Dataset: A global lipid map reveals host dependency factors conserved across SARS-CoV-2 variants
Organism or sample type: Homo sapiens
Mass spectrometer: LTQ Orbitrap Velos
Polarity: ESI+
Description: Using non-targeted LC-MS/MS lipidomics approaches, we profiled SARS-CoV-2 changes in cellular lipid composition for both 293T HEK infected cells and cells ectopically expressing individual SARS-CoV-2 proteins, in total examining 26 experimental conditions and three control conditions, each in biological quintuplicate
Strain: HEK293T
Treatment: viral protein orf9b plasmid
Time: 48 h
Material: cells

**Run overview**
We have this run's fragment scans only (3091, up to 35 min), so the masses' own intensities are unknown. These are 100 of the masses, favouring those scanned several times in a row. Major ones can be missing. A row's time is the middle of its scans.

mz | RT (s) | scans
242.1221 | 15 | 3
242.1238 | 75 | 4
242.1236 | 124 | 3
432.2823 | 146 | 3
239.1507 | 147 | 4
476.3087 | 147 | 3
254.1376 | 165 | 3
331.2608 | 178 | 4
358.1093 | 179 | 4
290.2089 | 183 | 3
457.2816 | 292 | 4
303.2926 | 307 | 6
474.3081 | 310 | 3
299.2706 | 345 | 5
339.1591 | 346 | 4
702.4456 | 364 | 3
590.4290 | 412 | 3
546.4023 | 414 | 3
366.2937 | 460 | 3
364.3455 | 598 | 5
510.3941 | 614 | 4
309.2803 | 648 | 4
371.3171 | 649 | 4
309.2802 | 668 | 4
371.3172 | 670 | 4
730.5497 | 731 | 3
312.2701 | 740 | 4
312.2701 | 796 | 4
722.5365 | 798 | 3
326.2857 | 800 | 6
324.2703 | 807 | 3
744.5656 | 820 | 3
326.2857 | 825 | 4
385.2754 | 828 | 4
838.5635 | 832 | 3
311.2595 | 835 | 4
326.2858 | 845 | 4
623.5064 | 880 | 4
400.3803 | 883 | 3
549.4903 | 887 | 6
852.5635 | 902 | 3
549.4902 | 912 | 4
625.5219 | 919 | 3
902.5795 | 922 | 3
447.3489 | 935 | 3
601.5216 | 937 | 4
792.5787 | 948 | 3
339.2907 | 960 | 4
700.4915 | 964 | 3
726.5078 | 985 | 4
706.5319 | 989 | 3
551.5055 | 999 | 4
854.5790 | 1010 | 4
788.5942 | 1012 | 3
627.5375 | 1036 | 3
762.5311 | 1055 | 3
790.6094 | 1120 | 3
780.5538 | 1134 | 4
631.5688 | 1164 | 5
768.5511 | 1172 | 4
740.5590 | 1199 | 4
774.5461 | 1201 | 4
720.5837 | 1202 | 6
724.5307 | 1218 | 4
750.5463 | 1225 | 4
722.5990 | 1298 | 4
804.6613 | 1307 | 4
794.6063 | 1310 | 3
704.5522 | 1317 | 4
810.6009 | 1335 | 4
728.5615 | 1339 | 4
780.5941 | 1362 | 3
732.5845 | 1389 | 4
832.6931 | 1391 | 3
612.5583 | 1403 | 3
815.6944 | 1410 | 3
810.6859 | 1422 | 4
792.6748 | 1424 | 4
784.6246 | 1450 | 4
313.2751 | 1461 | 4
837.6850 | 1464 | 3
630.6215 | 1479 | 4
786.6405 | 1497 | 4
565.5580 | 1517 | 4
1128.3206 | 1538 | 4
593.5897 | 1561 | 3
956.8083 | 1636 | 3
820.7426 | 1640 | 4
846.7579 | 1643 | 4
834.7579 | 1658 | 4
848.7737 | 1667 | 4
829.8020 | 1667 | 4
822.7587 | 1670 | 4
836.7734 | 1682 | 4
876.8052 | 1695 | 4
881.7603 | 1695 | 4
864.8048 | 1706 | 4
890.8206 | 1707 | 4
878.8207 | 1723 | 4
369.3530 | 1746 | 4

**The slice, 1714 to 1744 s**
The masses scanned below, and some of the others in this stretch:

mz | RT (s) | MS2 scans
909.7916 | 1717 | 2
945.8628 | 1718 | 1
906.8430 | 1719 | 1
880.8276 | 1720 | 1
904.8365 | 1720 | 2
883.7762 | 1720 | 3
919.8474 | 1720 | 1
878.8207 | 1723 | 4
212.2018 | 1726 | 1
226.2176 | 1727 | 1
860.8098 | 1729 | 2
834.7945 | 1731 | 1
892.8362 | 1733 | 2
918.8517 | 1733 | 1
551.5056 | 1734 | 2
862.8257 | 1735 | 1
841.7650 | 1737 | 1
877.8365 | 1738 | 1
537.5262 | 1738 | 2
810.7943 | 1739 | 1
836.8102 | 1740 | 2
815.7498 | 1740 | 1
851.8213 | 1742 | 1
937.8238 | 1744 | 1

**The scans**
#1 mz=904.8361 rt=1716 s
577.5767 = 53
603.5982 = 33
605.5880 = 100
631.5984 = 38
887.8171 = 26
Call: Best ion formula, uncertain: C57H110NO6+. (p = 0.74).
Peak assignments:
- 605.5880 = C40H77O3+

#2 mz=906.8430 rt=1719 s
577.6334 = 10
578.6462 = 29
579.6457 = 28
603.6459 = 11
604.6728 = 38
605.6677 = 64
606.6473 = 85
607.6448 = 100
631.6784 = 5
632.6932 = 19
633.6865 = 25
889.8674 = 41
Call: Best ion formula, uncertain: C57H110NO6+. What was isolated is the M+2 isotope of that ion.

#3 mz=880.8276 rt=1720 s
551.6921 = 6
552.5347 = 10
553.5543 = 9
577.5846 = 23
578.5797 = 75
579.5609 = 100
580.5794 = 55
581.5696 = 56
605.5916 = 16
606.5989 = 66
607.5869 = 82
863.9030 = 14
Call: Best ion formula, uncertain: C55H108NO6+. What was isolated is the M+2 isotope of that ion.

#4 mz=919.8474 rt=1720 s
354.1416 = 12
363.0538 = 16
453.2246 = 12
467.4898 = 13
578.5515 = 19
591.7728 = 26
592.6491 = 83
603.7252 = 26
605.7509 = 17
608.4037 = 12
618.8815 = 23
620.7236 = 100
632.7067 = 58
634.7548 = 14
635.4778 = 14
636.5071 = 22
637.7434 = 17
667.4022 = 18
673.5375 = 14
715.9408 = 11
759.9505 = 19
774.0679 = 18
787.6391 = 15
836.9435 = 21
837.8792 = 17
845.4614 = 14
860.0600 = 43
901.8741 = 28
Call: Best ion formula, uncertain: C57H111N2O6+. Another ion of the same compound would help confirm this.

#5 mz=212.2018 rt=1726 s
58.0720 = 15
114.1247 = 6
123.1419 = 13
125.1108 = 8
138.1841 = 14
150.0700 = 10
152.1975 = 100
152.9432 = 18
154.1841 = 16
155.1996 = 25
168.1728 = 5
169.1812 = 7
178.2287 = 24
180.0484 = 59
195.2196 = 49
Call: Best ion formula, uncertain: C13H26NO+. This scan alone may not settle the call. Some main peaks are unassigned, so the spectrum may be mixed.

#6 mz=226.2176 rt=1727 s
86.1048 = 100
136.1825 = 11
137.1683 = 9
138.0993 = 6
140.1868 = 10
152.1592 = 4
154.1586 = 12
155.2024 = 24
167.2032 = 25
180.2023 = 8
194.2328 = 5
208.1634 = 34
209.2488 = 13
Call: Best ion formula, uncertain: C14H28NO+. This scan alone may not settle the call. Some main peaks are unassigned, so the spectrum may be mixed.

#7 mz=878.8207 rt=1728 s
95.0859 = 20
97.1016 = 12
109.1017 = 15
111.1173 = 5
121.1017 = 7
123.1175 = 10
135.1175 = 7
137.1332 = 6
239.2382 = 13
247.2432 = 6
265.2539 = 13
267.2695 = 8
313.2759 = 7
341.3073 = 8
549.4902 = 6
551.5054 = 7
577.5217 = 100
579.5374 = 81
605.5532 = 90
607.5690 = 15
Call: Lipid: TG 52:1 (C55H104O6, [M+NH4]+). Sum composition; the individual chains are not resolved.
Peak assignments:
- 95.0859 = C7H11+
- 97.1016 = C7H13+
- 109.1017 = C8H13+
- 111.1173 = C8H15+
- 121.1017 = C9H13+
- 123.1175 = C9H15+
- 135.1175 = C10H15+
- 137.1332 = C10H17+
- 239.2382 = C16H31O+
- 247.2432 = C18H31+
- 265.2539 = C18H33O+
- 267.2695 = C18H35O+
- 313.2759 = C19H37O3+
- 341.3073 = C21H41O3+
- 549.4902 = C35H65O4+
- 551.5054 = C35H67O4+
- 577.5217 = C37H69O4+
- 579.5374 = C37H71O4+
- 605.5532 = C39H73O4+
- 607.5690 = C39H75O4+

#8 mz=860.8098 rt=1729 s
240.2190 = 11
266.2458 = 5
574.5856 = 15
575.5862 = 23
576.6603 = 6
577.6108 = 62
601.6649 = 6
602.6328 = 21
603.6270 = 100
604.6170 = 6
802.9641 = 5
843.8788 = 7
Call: Best ion formula, uncertain: C55H106NO5+. This scan alone may not settle the call.

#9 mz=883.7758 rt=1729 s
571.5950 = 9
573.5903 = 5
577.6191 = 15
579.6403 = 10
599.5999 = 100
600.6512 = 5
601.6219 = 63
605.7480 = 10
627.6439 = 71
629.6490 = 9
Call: Elutes with scan 7, and the two masses fit one molecule, C55H104O6, as [M+NH4]+ there and [M+Na]+ here. That would make the ion C55H104NaO6+.
Peak assignments:
- 599.5999 = C38H79O4+
- 627.6439 = C42H84NaO+

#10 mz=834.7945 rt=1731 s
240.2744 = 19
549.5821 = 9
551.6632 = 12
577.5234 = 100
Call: Best ion formula, uncertain: C53H104NO5+.
Peak assignments:
- 577.5234 = C37H69O4+

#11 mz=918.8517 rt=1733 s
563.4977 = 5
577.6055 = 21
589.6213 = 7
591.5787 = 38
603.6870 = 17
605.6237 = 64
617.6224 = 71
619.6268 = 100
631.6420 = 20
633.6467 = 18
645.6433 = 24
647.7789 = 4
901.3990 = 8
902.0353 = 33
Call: Best ion formula, uncertain: C58H112NO6+. (p = 0.83).
Peak assignments:
- 605.6237 = C41H81O2+
- 631.6420 = C43H83O2+

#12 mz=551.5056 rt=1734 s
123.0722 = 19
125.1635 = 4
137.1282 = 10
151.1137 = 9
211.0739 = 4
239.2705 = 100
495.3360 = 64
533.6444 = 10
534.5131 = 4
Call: Best ion formula, uncertain: C35H67O4+. This scan alone may not settle the call.

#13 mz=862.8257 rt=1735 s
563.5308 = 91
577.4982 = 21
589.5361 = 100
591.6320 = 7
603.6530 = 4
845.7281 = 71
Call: Composition C55H108NO5+; not identified further. This scan alone may not settle the call. Some main peaks are unassigned, so the spectrum may be mixed.

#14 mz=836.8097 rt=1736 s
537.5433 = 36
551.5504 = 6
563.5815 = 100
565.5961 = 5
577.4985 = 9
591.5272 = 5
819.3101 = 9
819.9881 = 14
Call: Best ion formula, uncertain: C53H106NO5+.

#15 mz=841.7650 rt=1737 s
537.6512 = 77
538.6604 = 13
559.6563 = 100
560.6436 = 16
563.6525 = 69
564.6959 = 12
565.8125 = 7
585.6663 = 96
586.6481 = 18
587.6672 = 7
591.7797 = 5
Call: Best ion formula, uncertain: C53H102NaO5+. Another ion of the same compound would help confirm this.

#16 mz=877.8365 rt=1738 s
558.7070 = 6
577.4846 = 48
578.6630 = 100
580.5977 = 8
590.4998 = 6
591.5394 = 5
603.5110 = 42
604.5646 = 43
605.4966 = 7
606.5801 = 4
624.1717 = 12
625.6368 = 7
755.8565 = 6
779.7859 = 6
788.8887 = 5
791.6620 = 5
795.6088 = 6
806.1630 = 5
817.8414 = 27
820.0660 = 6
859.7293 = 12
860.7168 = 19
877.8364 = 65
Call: Best ion formula, uncertain: C55H109N2O5+. This scan alone may not settle the call.

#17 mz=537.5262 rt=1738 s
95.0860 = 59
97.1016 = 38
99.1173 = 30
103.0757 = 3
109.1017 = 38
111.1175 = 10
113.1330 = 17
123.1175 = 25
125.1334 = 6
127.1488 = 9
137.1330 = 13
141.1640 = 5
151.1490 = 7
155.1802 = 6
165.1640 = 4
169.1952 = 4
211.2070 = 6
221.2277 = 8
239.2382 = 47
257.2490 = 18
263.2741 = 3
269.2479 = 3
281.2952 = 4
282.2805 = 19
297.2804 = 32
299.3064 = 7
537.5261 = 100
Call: Candidate ion formulas, none certain: C35H69O3+ 0.87. Top candidate: [M+H]+ of C35H68O3. Under C35H69O3+: assigned ions: 297.2804 C19H37O2+, 269.2479 C17H33O2+, 263.2741 C19H35+, 257.2490 C16H33O2+, 239.2382 C16H31O+, 221.2277 C16H29+, 211.2070 C14H27O+, 169.1952 C12H25+, 165.1640 C12H21+, 155.1802 C11H23+, 151.1490 C11H19+, 141.1640 C10H21+, 137.1330 C10H17+, 127.1488 C9H19+, 125.1334 C9H17+, 123.1175 C9H15+, 113.1330 C8H17+, 111.1175 C8H15+, 109.1017 C8H13+, 103.0757 C5H11O2+, 99.1173 C7H15+, 97.1016 C7H13+, 95.0860 C7H11+. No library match.

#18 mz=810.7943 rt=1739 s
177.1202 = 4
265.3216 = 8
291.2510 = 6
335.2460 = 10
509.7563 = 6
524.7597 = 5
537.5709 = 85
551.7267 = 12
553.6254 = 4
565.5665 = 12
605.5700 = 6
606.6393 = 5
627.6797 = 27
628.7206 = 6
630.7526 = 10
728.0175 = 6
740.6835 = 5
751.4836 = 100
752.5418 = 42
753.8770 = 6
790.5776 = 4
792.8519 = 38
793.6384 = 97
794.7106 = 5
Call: Best ion formula, uncertain: C51H104NO5+. Some main peaks are unassigned, so the spectrum may be mixed.

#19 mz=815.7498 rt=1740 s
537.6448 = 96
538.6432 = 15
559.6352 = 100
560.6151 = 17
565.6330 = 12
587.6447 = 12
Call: Best ion formula, uncertain: C51H100NaO5+. Another ion of the same compound would help confirm this.

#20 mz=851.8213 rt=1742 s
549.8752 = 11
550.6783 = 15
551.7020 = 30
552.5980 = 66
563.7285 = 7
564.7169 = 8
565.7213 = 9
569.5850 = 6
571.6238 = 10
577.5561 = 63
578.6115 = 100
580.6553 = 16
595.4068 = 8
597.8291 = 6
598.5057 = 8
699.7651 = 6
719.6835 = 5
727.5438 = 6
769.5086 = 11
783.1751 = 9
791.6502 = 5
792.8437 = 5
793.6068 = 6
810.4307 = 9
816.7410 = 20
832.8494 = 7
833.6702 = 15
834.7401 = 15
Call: Best ion formula, uncertain: C53H107N2O5+. This scan alone may not settle the call. (p = 0.72).
Peak assignments:
- 577.5561 = C38H73O3+

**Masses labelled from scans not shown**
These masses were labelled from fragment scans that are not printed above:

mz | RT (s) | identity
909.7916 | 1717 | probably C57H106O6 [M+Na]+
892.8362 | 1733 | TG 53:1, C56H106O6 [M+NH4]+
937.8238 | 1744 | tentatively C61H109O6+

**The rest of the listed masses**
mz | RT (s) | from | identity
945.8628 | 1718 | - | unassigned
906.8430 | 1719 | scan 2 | perhaps an isotope peak of C57H110NO6+
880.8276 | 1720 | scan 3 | perhaps an isotope peak of C55H108NO6+
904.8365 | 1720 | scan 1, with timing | probably [M+NH4]+ of the molecule that gives 909.7916 (C57H106O6)
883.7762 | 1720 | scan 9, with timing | probably [M+Na]+ of the molecule that gives 878.8207 (TG 52:1)
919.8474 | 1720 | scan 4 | tentatively C57H111N2O6+
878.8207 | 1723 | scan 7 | TG 52:1, C55H104O6 [M+NH4]+
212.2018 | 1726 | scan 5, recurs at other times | tentatively C13H26NO+ (the spectrum may be mixed) (perhaps background, or a peak's tail)
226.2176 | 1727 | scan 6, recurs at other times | tentatively C14H28NO+ (the spectrum may be mixed) (perhaps background, or a peak's tail)
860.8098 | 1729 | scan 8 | tentatively C55H106NO5+
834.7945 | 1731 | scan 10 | tentatively C53H104NO5+
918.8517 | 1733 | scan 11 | tentatively C58H112NO6+
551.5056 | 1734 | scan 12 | tentatively C35H67O4+
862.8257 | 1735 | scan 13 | probably C55H108NO5+ (the spectrum may be mixed)
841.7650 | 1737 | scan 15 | tentatively C53H102NaO5+
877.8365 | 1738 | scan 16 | tentatively C55H109N2O5+
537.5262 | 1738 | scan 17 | unassigned
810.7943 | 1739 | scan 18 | tentatively C51H104NO5+ (the spectrum may be mixed)
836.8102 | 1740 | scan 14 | tentatively C53H106NO5+
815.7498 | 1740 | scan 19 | tentatively C51H100NaO5+
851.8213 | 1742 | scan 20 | tentatively C53H107N2O5+

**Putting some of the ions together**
- At 1717 s, 2 masses probably come from one molecule, C57H106O6: 909.7916 [M+Na]+ and 904.8365 [M+NH4]+.
- At 1723 s, 2 masses probably come from one molecule, TG 52:1 (C55H104O6): 878.8207 [M+NH4]+ and 883.7762 [M+Na]+.